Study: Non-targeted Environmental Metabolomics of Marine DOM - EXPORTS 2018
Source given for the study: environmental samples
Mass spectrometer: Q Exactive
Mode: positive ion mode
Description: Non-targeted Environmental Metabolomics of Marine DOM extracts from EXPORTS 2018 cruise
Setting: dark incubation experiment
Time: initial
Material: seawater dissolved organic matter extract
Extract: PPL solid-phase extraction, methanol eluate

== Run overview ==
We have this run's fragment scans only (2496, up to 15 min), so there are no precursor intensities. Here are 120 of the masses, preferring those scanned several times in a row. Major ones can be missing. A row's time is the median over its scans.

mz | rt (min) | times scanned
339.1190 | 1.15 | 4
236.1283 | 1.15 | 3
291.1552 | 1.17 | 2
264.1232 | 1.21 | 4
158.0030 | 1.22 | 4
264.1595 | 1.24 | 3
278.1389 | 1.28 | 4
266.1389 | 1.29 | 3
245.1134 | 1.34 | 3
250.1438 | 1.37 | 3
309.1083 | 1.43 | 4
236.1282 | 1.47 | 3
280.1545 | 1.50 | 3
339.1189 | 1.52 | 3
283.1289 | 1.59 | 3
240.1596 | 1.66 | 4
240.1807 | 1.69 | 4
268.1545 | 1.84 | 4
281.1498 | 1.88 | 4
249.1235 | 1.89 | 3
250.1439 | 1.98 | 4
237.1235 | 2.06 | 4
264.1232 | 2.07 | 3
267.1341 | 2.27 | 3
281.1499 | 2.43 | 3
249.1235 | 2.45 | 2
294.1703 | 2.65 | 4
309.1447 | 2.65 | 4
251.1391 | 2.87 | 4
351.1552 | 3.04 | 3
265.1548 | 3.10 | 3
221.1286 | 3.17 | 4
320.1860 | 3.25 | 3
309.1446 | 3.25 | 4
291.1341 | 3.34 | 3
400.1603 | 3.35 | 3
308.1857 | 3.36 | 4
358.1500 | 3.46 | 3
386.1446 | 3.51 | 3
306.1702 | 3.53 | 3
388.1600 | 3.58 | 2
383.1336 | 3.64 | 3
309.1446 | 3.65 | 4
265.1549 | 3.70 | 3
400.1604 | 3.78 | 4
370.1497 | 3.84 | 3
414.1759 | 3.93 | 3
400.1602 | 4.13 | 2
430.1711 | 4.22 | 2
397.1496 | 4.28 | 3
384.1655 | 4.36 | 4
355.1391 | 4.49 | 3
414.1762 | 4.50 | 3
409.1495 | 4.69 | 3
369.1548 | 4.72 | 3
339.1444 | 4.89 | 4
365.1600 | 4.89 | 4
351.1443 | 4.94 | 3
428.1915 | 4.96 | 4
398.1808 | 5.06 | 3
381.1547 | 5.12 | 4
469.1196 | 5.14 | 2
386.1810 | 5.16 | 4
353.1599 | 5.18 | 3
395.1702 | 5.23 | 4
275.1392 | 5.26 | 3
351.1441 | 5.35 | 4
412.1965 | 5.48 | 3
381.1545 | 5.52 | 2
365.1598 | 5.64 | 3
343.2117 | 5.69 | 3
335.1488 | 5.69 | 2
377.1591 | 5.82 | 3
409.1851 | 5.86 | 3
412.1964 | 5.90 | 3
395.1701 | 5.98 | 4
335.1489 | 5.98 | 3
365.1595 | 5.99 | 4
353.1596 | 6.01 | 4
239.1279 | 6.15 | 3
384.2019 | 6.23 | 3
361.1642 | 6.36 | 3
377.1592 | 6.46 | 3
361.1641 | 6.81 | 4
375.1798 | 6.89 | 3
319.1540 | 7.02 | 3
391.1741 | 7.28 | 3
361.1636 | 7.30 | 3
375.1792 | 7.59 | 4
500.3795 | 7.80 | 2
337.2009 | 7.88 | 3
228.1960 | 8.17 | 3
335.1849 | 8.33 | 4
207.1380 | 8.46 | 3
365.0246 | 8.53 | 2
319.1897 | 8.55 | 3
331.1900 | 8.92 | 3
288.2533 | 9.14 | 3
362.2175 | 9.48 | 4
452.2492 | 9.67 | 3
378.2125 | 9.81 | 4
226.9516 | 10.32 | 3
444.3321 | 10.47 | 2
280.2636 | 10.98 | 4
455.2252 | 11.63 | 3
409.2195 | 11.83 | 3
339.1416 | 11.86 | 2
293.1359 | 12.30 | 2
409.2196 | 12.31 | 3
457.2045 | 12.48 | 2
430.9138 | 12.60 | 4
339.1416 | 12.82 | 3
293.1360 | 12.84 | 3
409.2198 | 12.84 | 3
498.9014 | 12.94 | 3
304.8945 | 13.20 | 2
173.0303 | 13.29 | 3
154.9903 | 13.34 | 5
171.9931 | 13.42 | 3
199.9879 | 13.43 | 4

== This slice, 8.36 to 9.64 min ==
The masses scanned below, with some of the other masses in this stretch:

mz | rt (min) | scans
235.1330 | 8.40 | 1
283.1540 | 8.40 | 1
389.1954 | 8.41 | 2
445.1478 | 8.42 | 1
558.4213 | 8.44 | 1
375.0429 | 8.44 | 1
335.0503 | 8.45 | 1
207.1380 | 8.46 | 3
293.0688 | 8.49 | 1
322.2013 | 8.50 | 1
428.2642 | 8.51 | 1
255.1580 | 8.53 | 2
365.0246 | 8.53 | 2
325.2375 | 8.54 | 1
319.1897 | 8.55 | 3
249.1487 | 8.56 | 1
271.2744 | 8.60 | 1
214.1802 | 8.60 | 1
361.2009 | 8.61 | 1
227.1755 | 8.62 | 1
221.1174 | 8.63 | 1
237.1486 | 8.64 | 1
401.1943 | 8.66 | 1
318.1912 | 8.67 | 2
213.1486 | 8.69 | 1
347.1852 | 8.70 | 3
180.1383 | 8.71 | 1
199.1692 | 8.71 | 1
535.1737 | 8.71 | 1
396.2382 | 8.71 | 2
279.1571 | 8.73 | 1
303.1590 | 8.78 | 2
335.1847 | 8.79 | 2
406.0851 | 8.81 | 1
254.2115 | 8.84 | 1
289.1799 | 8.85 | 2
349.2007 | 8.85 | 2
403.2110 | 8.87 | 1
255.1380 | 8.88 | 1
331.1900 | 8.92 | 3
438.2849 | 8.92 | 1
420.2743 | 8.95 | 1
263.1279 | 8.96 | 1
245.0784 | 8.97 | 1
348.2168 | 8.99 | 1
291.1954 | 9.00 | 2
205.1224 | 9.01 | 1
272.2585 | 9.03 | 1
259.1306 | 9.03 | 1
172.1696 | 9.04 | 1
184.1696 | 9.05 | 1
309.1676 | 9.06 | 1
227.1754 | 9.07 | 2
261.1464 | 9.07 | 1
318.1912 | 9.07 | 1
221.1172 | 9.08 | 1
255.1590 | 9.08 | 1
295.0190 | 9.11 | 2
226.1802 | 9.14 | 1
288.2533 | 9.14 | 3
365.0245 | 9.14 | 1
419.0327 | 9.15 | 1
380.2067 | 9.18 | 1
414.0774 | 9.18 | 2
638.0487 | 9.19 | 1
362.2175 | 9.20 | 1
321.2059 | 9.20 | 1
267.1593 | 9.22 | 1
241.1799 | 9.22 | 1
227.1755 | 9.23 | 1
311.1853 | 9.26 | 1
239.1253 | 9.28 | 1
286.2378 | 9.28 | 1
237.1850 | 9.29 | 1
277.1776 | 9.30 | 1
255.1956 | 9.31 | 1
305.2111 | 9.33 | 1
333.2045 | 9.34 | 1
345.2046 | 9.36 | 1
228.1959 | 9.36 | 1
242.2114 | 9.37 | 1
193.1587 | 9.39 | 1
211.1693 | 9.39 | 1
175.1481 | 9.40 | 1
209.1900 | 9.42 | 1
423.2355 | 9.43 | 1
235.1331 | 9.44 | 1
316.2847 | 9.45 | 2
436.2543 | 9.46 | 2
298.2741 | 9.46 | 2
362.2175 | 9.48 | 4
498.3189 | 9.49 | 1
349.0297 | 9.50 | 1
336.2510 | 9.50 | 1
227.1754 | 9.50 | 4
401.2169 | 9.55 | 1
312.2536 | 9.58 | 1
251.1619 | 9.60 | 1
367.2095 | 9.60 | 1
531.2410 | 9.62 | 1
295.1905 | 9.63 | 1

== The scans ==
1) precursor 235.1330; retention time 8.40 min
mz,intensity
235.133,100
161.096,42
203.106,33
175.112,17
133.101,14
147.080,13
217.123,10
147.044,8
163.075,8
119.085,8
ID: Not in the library, but it fragments like Eremofortin B (CC(C)=C1CC2(C)C(=CC1=O)C1OC1C(O)C2C) offset by -14.0157 = -CH2. Likely C14H18O3, observed as [M+H]+. Treat the relationship as a lead only.
Peak formulas, by exact mass:
  235.133 C14H19O3+ precursor
  217.123 C14H17O2+ (loss of H2O)
  175.112 C12H15O+ (loss of C2H4O2)
  163.075 C10H11O2+ (loss of C4H8O)
  161.096 C11H13O+ (loss of C3H6O2)
  147.080 C10H11O+ (loss of C4H8O2)
  133.101 C10H13+ (loss of C4H6O3)
  119.085 C9H11+ (loss of C5H8O3)

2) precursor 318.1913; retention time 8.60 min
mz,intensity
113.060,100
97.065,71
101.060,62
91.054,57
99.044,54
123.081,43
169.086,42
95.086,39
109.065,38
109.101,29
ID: Composition C15H28NO6+; not identified further. Estimated probability 0.97.
Peak formulas, by exact mass:
  169.086 C9H13O3+ (loss of C6H15NO3)
  113.060 C6H9O2+
  109.101 C8H13+
  109.065 C7H9O+
  101.060 C5H9O2+
  99.044 C5H7O2+
  97.065 C6H9O+
  95.086 C7H11+
  91.054 C7H7+

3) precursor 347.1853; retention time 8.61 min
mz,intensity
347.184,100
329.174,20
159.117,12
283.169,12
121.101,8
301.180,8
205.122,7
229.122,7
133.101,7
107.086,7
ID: Composition C20H27O5+; not identified further. Estimated probability 0.99.
Peak formulas, by exact mass:
  347.184 C20H27O5+ precursor
  329.174 C20H25O4+ (loss of H2O)
  301.180 C19H25O3+ (loss of CH2O2)
  283.169 C19H23O2+ (loss of CH2O2 + H2O)
  229.122 C15H17O2+ (loss of C5H10O3)
  205.122 C13H17O2+ (loss of C7H10O3)
  159.117 C12H15+ (loss of C8H12O5)
  133.101 C10H13+
  121.101 C9H13+
  107.086 C8H11+

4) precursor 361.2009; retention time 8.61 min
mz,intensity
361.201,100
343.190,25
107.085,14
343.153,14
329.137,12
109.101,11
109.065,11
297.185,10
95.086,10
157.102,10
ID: Composition C21H29O5+; not identified further. Estimated probability 0.99.
Peak formulas, by exact mass:
  361.201 C21H29O5+ precursor
  343.190 C21H27O4+ (loss of H2O)
  297.185 C20H25O2+ (loss of CH2O2 + H2O)
  157.102 C12H13+
  109.101 C8H13+
  109.065 C7H9O+
  107.085 C8H11+
  95.086 C7H11+

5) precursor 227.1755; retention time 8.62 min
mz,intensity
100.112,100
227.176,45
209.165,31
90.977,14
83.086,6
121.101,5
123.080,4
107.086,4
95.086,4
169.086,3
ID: Composition C12H23N2O2+; not identified further. Estimated probability 1.00.
Peak formulas, by exact mass:
  227.176 C12H23N2O2+ precursor
  209.165 C12H21N2O+ (loss of H2O)
  121.101 C9H13+ (loss of C3H10N2O2)
  100.112 C6H14N+ (loss of C6H9NO2)
  83.086 C6H11+ (loss of C6H12N2O2)

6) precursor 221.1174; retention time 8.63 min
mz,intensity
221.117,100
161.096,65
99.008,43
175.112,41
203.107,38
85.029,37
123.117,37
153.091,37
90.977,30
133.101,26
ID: Composition C13H17O3+; not identified further. Estimated probability 0.99.
Peak formulas, by exact mass:
  221.117 C13H17O3+ precursor
  203.107 C13H15O2+ (loss of H2O)
  175.112 C12H15O+ (loss of CH2O2)
  161.096 C11H13O+ (loss of C2H4O2)
  153.091 C9H13O2+ (loss of C4H4O)
  133.101 C10H13+ (loss of C3H4O3)
  123.117 C9H15+ (loss of C4H2O3)
  99.008 C4H3O3+ (loss of C9H14)
  85.029 C4H5O2+ (loss of C9H12O)

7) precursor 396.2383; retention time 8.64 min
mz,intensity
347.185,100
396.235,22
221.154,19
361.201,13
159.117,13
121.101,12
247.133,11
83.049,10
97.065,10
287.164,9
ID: C21H34NO6+; most likely C21H30O6 as [M+NH4]+. No structure assigned. Estimated probability 0.95.
Peak formulas, by exact mass:
  396.235 C21H34NO6+ precursor
  361.201 C21H29O5+ (loss of H2O + NH3)
  347.185 C20H27O5+
  287.164 C18H23O3+
  247.133 C15H19O3+ (loss of C6H15NO3)
  221.154 C14H21O2+ (loss of C7H13NO4)
  159.117 C12H15+
  121.101 C9H13+
  97.065 C6H9O+
  83.049 C5H7O+

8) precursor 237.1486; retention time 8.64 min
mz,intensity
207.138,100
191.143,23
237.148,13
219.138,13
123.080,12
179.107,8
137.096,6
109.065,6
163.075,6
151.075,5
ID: Composition C14H21O3+; not identified further. Estimated probability 1.00.
Peak formulas, by exact mass:
  237.148 C14H21O3+ precursor
  219.138 C14H19O2+ (loss of H2O)
  207.138 C13H19O2+ (loss of CH2O)
  191.143 C13H19O+ (loss of CH2O2)
  179.107 C11H15O2+ (loss of C3H6O)
  163.075 C10H11O2+ (loss of C4H10O)
  151.075 C9H11O2+ (loss of C5H10O)
  137.096 C9H13O+ (loss of C5H8O2)
  109.065 C7H9O+ (loss of C7H12O2)

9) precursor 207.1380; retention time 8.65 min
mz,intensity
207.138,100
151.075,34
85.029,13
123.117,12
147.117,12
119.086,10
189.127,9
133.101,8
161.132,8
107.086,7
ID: Composition C13H19O2+; not identified further. Estimated probability 1.00.
Peak formulas, by exact mass:
  207.138 C13H19O2+ precursor
  189.127 C13H17O+ (loss of H2O)
  161.132 C12H17+ (loss of CH2O2)
  151.075 C9H11O2+ (loss of C4H8)
  147.117 C11H15+ (loss of C2H4O2)
  133.101 C10H13+ (loss of C3H6O2)
  123.117 C9H15+ (loss of C4H4O2)
  119.086 C9H11+ (loss of C4H8O2)
  107.086 C8H11+ (loss of C5H8O2)
  85.029 C4H5O2+ (loss of C9H14)

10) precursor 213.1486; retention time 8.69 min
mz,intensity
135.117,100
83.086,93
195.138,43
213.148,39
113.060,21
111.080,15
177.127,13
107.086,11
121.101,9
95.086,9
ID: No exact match. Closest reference: 10-Hydroxydecanoic acid, O=C(O)CCCCCCCCCO ([M+H-H2O]+ 171.1380), shifted by +42.0106 (+C2H2O). That gives C12H21O3+. The scaffold is a hypothesis.
Peak formulas, by exact mass:
  213.148 C12H21O3+ precursor
  195.138 C12H19O2+ (loss of H2O)
  177.127 C12H17O+ (loss of 2 H2O)
  135.117 C10H15+ (loss of C2H6O3)
  113.060 C6H9O2+ (loss of C6H12O)
  111.080 C7H11O+ (loss of C5H10O2)
  107.086 C8H11+ (loss of C4H10O3)
  95.086 C7H11+ (loss of C5H10O3)
  83.086 C6H11+ (loss of C6H10O3)

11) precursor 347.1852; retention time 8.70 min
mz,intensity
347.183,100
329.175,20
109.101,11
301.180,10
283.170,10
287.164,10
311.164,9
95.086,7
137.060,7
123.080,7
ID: Composition C20H27O5+; not identified further. Estimated probability 0.99.
Peak formulas, by exact mass:
  347.183 C20H27O5+ precursor
  329.175 C20H25O4+ (loss of H2O)
  311.164 C20H23O3+ (loss of 2 H2O)
  301.180 C19H25O3+ (loss of CH2O2)
  287.164 C18H23O3+ (loss of C2H4O2)
  283.170 C19H23O2+ (loss of CH2O2 + H2O)
  137.060 C8H9O2+
  109.101 C8H13+
  95.086 C7H11+

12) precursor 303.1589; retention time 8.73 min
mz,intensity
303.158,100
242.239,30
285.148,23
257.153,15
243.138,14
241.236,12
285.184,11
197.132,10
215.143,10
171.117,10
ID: Composition C18H23O4+; not identified further. Estimated probability 1.00.
Peak formulas, by exact mass:
  303.158 C18H23O4+ precursor
  285.148 C18H21O3+ (loss of H2O)
  257.153 C17H21O2+ (loss of CH2O2)
  243.138 C16H19O2+ (loss of C2H4O2)
  215.143 C15H19O+ (loss of C3H4O3)
  197.132 C15H17+ (loss of C3H6O4)
  171.117 C13H15+ (loss of C5H8O4)

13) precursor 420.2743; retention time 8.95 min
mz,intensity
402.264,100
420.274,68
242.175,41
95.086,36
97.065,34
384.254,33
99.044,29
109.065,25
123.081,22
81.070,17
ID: Composition C24H38NO5+; not identified further. Estimated probability 0.99.
Peak formulas, by exact mass:
  420.274 C24H38NO5+ precursor
  402.264 C24H36NO4+ (loss of H2O)
  384.254 C24H34NO3+ (loss of 2 H2O)
  242.175 C13H24NO3+ (loss of C11H14O2)
  109.065 C7H9O+
  99.044 C5H7O2+
  97.065 C6H9O+
  95.086 C7H11+
  81.070 C6H9+

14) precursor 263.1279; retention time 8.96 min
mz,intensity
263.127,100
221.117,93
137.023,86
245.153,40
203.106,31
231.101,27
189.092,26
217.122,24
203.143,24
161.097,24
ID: Composition C15H19O4+; not identified further. Estimated probability 1.00.
Peak formulas, by exact mass:
  263.127 C15H19O4+ precursor
  231.101 C14H15O3+ (loss of CH4O)
  221.117 C13H17O3+ (loss of C2H2O)
  217.122 C14H17O2+ (loss of CH2O2)
  203.106 C13H15O2+ (loss of C2H4O2)
  189.092 C12H13O2+ (loss of C3H6O2)
  161.097 C11H13O+ (loss of C4H6O3)
  137.023 C7H5O3+ (loss of C8H14O)

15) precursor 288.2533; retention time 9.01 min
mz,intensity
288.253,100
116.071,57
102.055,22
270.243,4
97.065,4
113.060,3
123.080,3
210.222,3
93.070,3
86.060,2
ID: Composition C16H34NO3+; not identified further. Estimated probability 1.00.
Peak formulas, by exact mass:
  288.253 C16H34NO3+ precursor
  270.243 C16H32NO2+ (loss of H2O)
  210.222 C14H28N+ (loss of C2H6O3)
  116.071 C5H10NO2+ (loss of C11H24O)
  113.060 C6H9O2+
  102.055 C4H8NO2+ (loss of C12H26O)
  97.065 C6H9O+
  93.070 C7H9+
  86.060 C4H8NO+

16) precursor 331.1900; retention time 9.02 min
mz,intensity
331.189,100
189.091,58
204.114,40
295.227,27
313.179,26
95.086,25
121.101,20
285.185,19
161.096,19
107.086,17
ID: Composition C20H27O4+; not identified further. Estimated probability 1.00.
Peak formulas, by exact mass:
  331.189 C20H27O4+ precursor
  285.185 C19H25O2+ (loss of CH2O2)
  204.114 C13H16O2+•
  189.091 C12H13O2+ (loss of C8H14O2)
  161.096 C11H13O+ (loss of C9H14O3)
  121.101 C9H13+
  107.086 C8H11+
  95.086 C7H11+

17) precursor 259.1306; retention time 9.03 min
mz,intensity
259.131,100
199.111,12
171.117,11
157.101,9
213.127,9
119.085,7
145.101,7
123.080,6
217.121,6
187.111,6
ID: Composition C14H20NaO3+; not identified further. This ion alone may not settle the call. Estimated probability 0.98.
Peak formulas, by exact mass:
  259.131 C14H20NaO3+ precursor
  199.111 C14H15O+
  187.111 C13H15O+
  171.117 C13H15+
  157.101 C12H13+
  145.101 C11H13+ (loss of C3H7NaO3)
  119.085 C9H11+ (loss of C5H9NaO3)

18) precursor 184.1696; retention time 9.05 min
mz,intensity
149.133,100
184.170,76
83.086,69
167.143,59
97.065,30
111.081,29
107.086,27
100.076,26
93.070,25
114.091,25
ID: Composition C11H22NO+; not identified further. Estimated probability 1.00.
Peak formulas, by exact mass:
  184.170 C11H22NO+ precursor
  167.143 C11H19O+ (loss of NH3)
  149.133 C11H17+ (loss of H2O + NH3)
  114.091 C6H12NO+ (loss of C5H10)
  111.081 C7H11O+ (loss of C4H11N)
  107.086 C8H11+
  100.076 C5H10NO+ (loss of C6H12)
  97.065 C6H9O+ (loss of C5H13N)
  93.070 C7H9+
  83.086 C6H11+ (loss of C5H11NO)

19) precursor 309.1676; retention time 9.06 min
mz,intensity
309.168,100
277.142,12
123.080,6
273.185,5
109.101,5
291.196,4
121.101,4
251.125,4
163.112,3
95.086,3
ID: Composition C15H26NaO5+; not identified further. This ion alone may not settle the call. Estimated probability 0.94.
Peak formulas, by exact mass:
  309.168 C15H26NaO5+ precursor
  277.142 C14H22NaO4+ (loss of CH4O)
  251.125 C12H20NaO4+ (loss of C3H6O)
  163.112 C11H15O+
  121.101 C9H13+ (loss of C6H13NaO5)
  109.101 C8H13+
  95.086 C7H11+

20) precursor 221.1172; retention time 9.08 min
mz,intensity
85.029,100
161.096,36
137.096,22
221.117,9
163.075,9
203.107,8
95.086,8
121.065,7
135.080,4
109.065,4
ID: Composition C13H17O3+; not identified further. Estimated probability 1.00.
Peak formulas, by exact mass:
  221.117 C13H17O3+ precursor
  203.107 C13H15O2+ (loss of H2O)
  163.075 C10H11O2+ (loss of C3H6O)
  161.096 C11H13O+ (loss of C2H4O2)
  137.096 C9H13O+ (loss of C4H4O2)
  135.080 C9H11O+ (loss of C4H6O2)
  121.065 C8H9O+ (loss of C5H8O2)
  95.086 C7H11+ (loss of C6H6O3)
  85.029 C4H5O2+ (loss of C9H12O)

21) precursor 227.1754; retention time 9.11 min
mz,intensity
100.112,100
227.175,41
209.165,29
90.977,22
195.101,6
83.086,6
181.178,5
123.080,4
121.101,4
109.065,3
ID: Composition C12H23N2O2+; not identified further. Estimated probability 1.00.
Peak formulas, by exact mass:
  227.175 C12H23N2O2+ precursor
  209.165 C12H21N2O+ (loss of H2O)
  121.101 C9H13+ (loss of C3H10N2O2)
  100.112 C6H14N+ (loss of C6H9NO2)
  83.086 C6H11+ (loss of C6H12N2O2)

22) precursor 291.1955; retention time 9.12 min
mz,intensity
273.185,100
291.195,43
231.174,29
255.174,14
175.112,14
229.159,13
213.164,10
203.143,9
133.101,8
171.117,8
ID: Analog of androstanedione (CC12CCC3C(CCC4CC(=O)CCC43C)C1CCC2=O); mass difference +1.9793, +O -CH2. That gives C18H26O3 ([M+H]+). Treat the relationship as a lead only.
Peak formulas, by exact mass:
  291.195 C18H27O3+ precursor
  273.185 C18H25O2+ (loss of H2O)
  255.174 C18H23O+ (loss of 2 H2O)
  231.174 C16H23O+ (loss of C2H4O2)
  229.159 C16H21O+ (loss of C2H6O2)
  213.164 C16H21+ (loss of C2H6O3)
  203.143 C14H19O+ (loss of C4H8O2)
  175.112 C12H15O+ (loss of C6H12O2)
  171.117 C13H15+ (loss of C5H12O3)
  133.101 C10H13+ (loss of C8H14O3)

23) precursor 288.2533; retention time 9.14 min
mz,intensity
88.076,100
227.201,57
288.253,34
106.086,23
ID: Level 2: Lauryl diethanolamide | C16H33NO3 | [M+H]+ | CCCCCCCCCCCC(=O)N(CCO)CCO The spectrum does not place double bonds or branches. (Lipids and lipid-like molecules / Fatty Acyls).
Peak formulas, by exact mass:
  288.253 C16H34NO3+ precursor
  227.201 C14H27O2+ (loss of C2H7NO)
  106.086 C4H12NO2+ (loss of C12H22O)
  88.076 C4H10NO+

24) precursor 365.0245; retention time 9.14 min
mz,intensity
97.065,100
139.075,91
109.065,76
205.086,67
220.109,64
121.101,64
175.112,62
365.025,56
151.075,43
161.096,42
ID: Ranked ion formulas (unconfirmed): C14H14BrN4O3+, score 0.12; C17H14ClO5S+, score 0.10. By mass alone: 139.075 C8H11O2+, 121.101 C9H13+, 109.065 C7H9O+, 97.065 C6H9O+.

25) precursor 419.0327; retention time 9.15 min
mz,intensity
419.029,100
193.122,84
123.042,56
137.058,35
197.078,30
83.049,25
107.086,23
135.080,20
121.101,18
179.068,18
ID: By mass alone: 135.080 C9H11O+, 121.101 C9H13+, 107.086 C8H11+, 83.049 C5H7O+.

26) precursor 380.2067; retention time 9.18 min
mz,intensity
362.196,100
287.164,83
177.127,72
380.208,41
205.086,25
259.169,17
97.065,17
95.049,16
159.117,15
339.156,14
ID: Composition C20H30NO6+; not identified further. Estimated probability 1.00.
Peak formulas, by exact mass:
  380.208 C20H30NO6+ precursor
  362.196 C20H28NO5+ (loss of H2O)
  287.164 C18H23O3+ (loss of C2H7NO3)
  259.169 C17H23O2+ (loss of C3H7NO4)
  205.086 C12H13O3+ (loss of C8H17NO3)
  177.127 C12H17O+
  159.117 C12H15+
  97.065 C6H9O+
  95.049 C6H7O+

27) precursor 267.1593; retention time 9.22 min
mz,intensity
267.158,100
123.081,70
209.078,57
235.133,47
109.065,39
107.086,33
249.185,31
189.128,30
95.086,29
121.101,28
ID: C15H23O4+; most likely C15H22O4 as [M+H]+. No structure assigned. Estimated probability 0.72.
Peak formulas, by exact mass:
  267.158 C15H23O4+ precursor
  235.133 C14H19O3+ (loss of CH4O)
  189.128 C13H17O+ (loss of C2H6O3)
  121.101 C9H13+ (loss of C6H10O4)
  109.065 C7H9O+ (loss of C8H14O3)
  107.086 C8H11+ (loss of C7H12O4)
  95.086 C7H11+ (loss of C8H12O4)

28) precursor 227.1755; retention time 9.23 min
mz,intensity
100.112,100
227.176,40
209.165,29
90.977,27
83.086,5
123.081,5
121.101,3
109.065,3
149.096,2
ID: Composition C12H23N2O2+; not identified further. Estimated probability 1.00.
Peak formulas, by exact mass:
  227.176 C12H23N2O2+ precursor
  209.165 C12H21N2O+ (loss of H2O)
  100.112 C6H14N+ (loss of C6H9NO2)
  83.086 C6H11+ (loss of C6H12N2O2)

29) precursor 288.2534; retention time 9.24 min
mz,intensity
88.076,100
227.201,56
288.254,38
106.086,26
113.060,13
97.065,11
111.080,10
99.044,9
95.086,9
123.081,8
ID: C16H34NO3+; most likely C16H33NO3 as [M+H]+. No structure assigned. Estimated probability 0.94. Class: Fatty Acyls.
Peak formulas, by exact mass:
  288.254 C16H34NO3+ precursor
  227.201 C14H27O2+ (loss of C2H7NO)
  113.060 C6H9O2+
  111.080 C7H11O+
  106.086 C4H12NO2+ (loss of C12H22O)
  99.044 C5H7O2+
  97.065 C6H9O+
  95.086 C7H11+
  88.076 C4H10NO+

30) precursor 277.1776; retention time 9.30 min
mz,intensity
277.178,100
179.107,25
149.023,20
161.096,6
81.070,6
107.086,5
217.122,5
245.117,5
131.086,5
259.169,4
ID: Composition C15H26NaO3+; not identified further. This ion alone may not settle the call. Estimated probability 0.98.
Peak formulas, by exact mass:
  277.178 C15H26NaO3+ precursor
  179.107 C11H15O2+
  131.086 C10H11+
  107.086 C8H11+ (loss of C7H15NaO3)
  81.070 C6H9+ (loss of C9H17NaO3)

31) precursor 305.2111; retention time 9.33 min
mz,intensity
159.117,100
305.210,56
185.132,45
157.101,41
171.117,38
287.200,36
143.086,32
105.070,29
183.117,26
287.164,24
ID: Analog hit: Damsin | C=C1C(=O)OC2C1CCC(C)C1CCC(=O)C12C | [M+H]+ | delta +56.0626 | +C4H8. Likely C19H28O3, observed as [M+H]+. The formula is firmer than the structure.
Peak formulas, by exact mass:
  305.210 C19H29O3+ precursor
  287.200 C19H27O2+ (loss of H2O)
  185.132 C14H17+ (loss of C5H12O3)
  171.117 C13H15+ (loss of C6H14O3)
  159.117 C12H15+ (loss of C7H14O3)
  157.101 C12H13+ (loss of C7H16O3)
  143.086 C11H11+ (loss of C8H18O3)
  105.070 C8H9+

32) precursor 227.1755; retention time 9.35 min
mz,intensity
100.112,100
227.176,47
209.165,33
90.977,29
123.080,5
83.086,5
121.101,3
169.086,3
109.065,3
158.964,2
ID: Composition C12H23N2O2+; not identified further. Estimated probability 1.00.
Peak formulas, by exact mass:
  227.176 C12H23N2O2+ precursor
  209.165 C12H21N2O+ (loss of H2O)
  100.112 C6H14N+ (loss of C6H9NO2)
  83.086 C6H11+ (loss of C6H12N2O2)

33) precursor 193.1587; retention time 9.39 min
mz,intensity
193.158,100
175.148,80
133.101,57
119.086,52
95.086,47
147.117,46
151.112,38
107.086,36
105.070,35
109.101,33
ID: Composition C13H21O+; not identified further. May be an in-source fragment. Estimated probability 1.00.
Peak formulas, by exact mass:
  193.158 C13H21O+ precursor
  175.148 C13H19+ (loss of H2O)
  151.112 C10H15O+ (loss of C3H6)
  147.117 C11H15+ (loss of C2H6O)
  133.101 C10H13+ (loss of C3H8O)
  119.086 C9H11+ (loss of C4H10O)
  109.101 C8H13+ (loss of C5H8O)
  107.086 C8H11+ (loss of C5H10O)
  105.070 C8H9+ (loss of C5H12O)
  95.086 C7H11+ (loss of C6H10O)

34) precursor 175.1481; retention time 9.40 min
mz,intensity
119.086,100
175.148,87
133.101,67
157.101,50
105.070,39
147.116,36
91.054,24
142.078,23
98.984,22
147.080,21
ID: Composition C13H19+; not identified further. May be an in-source fragment. Estimated probability 0.99.
Peak formulas, by exact mass:
  175.148 C13H19+ precursor
  147.116 C11H15+ (loss of C2H4)
  133.101 C10H13+ (loss of C3H6)
  119.086 C9H11+ (loss of C4H8)
  105.070 C8H9+ (loss of C5H10)
  91.054 C7H7+ (loss of C6H12)

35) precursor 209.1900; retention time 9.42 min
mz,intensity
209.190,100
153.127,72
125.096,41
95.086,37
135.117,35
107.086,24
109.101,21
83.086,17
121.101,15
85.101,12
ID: Composition C14H25O+; not identified further. Estimated probability 1.00.
Peak formulas, by exact mass:
  209.190 C14H25O+ precursor
  153.127 C10H17O+ (loss of C4H8)
  135.117 C10H15+ (loss of C4H10O)
  125.096 C8H13O+ (loss of C6H12)
  121.101 C9H13+ (loss of C5H12O)
  109.101 C8H13+ (loss of C6H12O)
  107.086 C8H11+ (loss of C6H14O)
  95.086 C7H11+ (loss of C7H14O)
  85.101 C6H13+ (loss of C8H12O)
  83.086 C6H11+ (loss of C8H14O)

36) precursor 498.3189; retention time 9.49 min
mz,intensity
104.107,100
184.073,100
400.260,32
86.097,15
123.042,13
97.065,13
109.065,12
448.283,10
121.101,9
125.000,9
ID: C23H49NO8P+; most likely C23H48NO8P as [M+H]+. No structure assigned. Estimated probability 0.93. Class: Glycerophospholipids.
Peak formulas, by exact mass:
  448.283 C22H43NO6P+
  400.260 C21H39NO4P+
  184.073 C5H15NO4P+
  125.000 C2H6O4P+
  121.101 C9H13+
  109.065 C7H9O+
  104.107 C5H14NO+
  97.065 C6H9O+
  86.097 C5H12N+

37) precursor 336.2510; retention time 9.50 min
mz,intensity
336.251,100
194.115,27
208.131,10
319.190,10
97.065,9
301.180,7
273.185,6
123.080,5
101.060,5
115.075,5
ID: Composition C18H35NNaO3+; not identified further. This ion alone may not settle the call. Estimated probability 0.93.
Peak formulas, by exact mass:
  336.251 C18H35NNaO3+ precursor
  208.131 C10H19NNaO2+ (loss of C8H16O)
  194.115 C9H17NNaO2+ (loss of C9H18O)
  115.075 C6H11O2+
  101.060 C5H9O2+
  97.065 C6H9O+

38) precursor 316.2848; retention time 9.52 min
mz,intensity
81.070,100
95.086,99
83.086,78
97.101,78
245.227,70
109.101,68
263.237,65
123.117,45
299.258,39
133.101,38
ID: Composition C18H38NO3+; not identified further. Estimated probability 1.00.
Peak formulas, by exact mass:
  299.258 C18H35O3+ (loss of NH3)
  263.237 C18H31O+ (loss of 2 H2O + NH3)
  245.227 C18H29+
  133.101 C10H13+
  123.117 C9H15+
  109.101 C8H13+
  97.101 C7H13+
  95.086 C7H11+
  83.086 C6H11+
  81.070 C6H9+

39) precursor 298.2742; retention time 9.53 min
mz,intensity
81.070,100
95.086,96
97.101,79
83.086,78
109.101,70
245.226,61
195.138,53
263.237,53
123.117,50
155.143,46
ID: Composition C18H36NO2+; not identified further. Estimated probability 1.00.
Peak formulas, by exact mass:
  263.237 C18H31O+ (loss of H2O + NH3)
  245.226 C18H29+ (loss of 2 H2O + NH3)
  155.143 C10H19O+ (loss of C8H17NO)
  123.117 C9H15+ (loss of C9H21NO2)
  109.101 C8H13+ (loss of C10H23NO2)
  97.101 C7H13+
  95.086 C7H11+
  83.086 C6H11+
  81.070 C6H9+

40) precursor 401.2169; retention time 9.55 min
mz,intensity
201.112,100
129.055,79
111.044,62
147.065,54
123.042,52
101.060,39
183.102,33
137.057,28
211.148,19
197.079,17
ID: Composition C20H33O8+; not identified further. Estimated probability 0.99.
Peak formulas, by exact mass:
  211.148 C16H19+
  201.112 C10H17O4+
  183.102 C10H15O3+
  147.065 C6H11O4+
  129.055 C6H9O3+
  111.044 C6H7O2+
  101.060 C5H9O2+

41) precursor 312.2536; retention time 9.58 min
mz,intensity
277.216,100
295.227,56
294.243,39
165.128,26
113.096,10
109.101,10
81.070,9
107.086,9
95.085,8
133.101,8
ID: Composition C18H34NO3+; not identified further. Estimated probability 1.00.
Peak formulas, by exact mass:
  295.227 C18H31O3+ (loss of NH3)
  294.243 C18H32NO2+ (loss of H2O)
  277.216 C18H29O2+ (loss of H2O + NH3)
  165.128 C11H17O+ (loss of C7H17NO2)
  133.101 C10H13+
  113.096 C7H13O+ (loss of C11H21NO2)
  109.101 C8H13+
  107.086 C8H11+
  95.085 C7H11+
  81.070 C6H9+

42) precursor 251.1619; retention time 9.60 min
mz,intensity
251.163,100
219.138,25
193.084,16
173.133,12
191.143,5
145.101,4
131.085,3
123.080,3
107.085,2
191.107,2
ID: No annotation.

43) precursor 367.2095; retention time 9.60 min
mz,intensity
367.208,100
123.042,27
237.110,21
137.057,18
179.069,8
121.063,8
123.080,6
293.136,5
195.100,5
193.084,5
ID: C18H32NaO6+; most likely C18H32O6 as [M+Na]+. No structure assigned. Estimated probability 0.94.
Peak formulas, by exact mass:
  367.208 C18H32NaO6+ precursor
  293.136 C14H22NaO5+ (loss of C4H10O)
  237.110 C11H18NaO4+ (loss of C7H14O2)
  195.100 C9H16NaO3+ (loss of C9H16O3)
  193.084 C9H14NaO3+ (loss of C9H18O3)
  179.069 C8H12NaO3+ (loss of C10H20O3)
  137.057 C6H10NaO2+
  123.042 C5H8NaO2+
  121.063 C6H10NaO+

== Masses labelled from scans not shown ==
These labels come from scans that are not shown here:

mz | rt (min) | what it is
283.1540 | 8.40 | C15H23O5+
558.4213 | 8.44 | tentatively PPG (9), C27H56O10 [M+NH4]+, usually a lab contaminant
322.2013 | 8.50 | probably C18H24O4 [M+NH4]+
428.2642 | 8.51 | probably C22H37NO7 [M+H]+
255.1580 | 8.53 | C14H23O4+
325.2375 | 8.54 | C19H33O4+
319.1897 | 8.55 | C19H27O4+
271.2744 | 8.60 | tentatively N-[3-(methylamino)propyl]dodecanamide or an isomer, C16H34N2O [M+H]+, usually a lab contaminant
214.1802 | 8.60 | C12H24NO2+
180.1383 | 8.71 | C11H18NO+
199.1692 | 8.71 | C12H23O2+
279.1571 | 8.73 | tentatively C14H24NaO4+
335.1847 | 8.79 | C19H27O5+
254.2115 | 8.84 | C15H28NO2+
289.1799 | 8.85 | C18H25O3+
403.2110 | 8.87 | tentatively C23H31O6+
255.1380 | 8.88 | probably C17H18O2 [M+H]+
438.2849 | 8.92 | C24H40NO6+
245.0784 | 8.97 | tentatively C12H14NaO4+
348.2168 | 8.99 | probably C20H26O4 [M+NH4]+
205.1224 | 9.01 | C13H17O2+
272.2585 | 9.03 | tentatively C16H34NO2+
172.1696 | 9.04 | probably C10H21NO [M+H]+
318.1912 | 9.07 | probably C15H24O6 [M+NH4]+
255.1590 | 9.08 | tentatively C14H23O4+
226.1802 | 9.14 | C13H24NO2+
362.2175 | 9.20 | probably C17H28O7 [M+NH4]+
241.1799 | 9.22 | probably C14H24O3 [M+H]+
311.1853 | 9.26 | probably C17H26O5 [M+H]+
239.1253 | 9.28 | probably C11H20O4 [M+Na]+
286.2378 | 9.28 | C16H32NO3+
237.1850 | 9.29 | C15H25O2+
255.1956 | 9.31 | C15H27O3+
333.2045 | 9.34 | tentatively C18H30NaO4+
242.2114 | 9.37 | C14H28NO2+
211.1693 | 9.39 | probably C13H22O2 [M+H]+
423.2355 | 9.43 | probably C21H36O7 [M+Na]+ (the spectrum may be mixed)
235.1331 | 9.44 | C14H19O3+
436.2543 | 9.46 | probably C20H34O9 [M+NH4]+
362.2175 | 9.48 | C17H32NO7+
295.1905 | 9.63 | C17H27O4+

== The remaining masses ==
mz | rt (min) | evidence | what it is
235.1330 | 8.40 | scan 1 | probably C14H18O3 [M+H]+
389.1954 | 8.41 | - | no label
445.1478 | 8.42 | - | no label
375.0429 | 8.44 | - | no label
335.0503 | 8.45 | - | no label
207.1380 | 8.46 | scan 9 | C13H19O2+
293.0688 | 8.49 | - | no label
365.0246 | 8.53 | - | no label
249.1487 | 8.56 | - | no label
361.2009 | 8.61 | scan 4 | C21H29O5+
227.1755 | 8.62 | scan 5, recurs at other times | C12H23N2O2+ (perhaps background, or a peak's tail)
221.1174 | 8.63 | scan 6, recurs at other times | C13H17O3+ (perhaps background, or a peak's tail)
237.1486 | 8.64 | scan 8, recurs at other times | C14H21O3+ (perhaps background, or a peak's tail)
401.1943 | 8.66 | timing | probably [M+Na]+ of the molecule that gives 396.2382 (C21H30O6)
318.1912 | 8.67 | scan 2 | C15H28NO6+
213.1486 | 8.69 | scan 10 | C12H21O3+
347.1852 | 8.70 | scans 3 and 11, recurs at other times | C20H27O5+ (perhaps background, or a peak's tail)
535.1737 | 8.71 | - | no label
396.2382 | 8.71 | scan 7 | probably C21H30O6 [M+NH4]+
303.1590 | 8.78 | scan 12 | C18H23O4+
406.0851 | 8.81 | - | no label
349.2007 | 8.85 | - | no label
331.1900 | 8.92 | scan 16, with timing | probably [M+H]+ of the molecule that gives 348.2168 (C20H26O4)
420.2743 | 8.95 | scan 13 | C24H38NO5+
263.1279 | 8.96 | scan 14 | C15H19O4+
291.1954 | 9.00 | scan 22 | probably C18H26O3 [M+H]+
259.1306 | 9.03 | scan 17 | probably C14H20NaO3+
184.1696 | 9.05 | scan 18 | C11H22NO+
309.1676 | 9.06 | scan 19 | probably C15H26NaO5+
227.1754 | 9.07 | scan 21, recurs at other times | C12H23N2O2+ (perhaps background, or a peak's tail)
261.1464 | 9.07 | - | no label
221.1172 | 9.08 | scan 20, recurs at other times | C13H17O3+ (perhaps background, or a peak's tail)
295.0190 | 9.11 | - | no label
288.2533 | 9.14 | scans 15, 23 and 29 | putatively Lauryl diethanolamide or an isomer, C16H33NO3 [M+H]+, usually a lab contaminant
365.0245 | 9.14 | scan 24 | no label
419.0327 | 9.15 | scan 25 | no label
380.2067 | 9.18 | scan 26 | C20H30NO6+
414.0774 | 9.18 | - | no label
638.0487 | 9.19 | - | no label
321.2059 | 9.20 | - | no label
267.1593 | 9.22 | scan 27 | probably C15H22O4 [M+H]+
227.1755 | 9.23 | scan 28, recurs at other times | C12H23N2O2+ (perhaps background, or a peak's tail)
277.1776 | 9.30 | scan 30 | probably C15H26NaO3+
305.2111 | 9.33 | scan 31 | probably C19H28O3 [M+H]+
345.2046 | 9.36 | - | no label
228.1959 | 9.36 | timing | probably [M+NH4]+ of the molecule that gives 211.1693 (C13H22O2)
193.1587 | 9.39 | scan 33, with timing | probably [M+H-H2O]+ of the molecule that gives 211.1693 (C13H22O2)
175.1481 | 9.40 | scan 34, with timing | probably [M+H-2H2O]+ of the molecule that gives 211.1693 (C13H22O2)
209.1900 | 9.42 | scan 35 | C14H25O+
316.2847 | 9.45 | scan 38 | C18H38NO3+
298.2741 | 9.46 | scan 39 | C18H36NO2+
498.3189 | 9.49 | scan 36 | probably C23H48NO8P [M+H]+
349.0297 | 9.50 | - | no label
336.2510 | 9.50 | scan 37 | probably C18H35NNaO3+
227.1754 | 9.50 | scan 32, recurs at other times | C12H23N2O2+ (perhaps background, or a peak's tail)
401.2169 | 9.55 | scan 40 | C20H33O8+
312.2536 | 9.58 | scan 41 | C18H34NO3+
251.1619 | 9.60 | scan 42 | no label
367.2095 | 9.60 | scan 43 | probably C18H32O6 [M+Na]+
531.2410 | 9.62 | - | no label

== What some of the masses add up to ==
- At 8.71 min, 2 masses probably come from one molecule, C21H30O6: 396.2382 [M+NH4]+ and 401.1943 [M+Na]+.
- At 8.99 min, 2 masses probably come from one molecule, C20H26O4: 348.2168 [M+NH4]+ and 331.1900 [M+H]+.
- At 9.39 min, 4 masses probably come from one molecule, C13H22O2: 211.1693 [M+H]+, 228.1959 [M+NH4]+, 193.1587 [M+H-H2O]+ and 175.1481 [M+H-2H2O]+.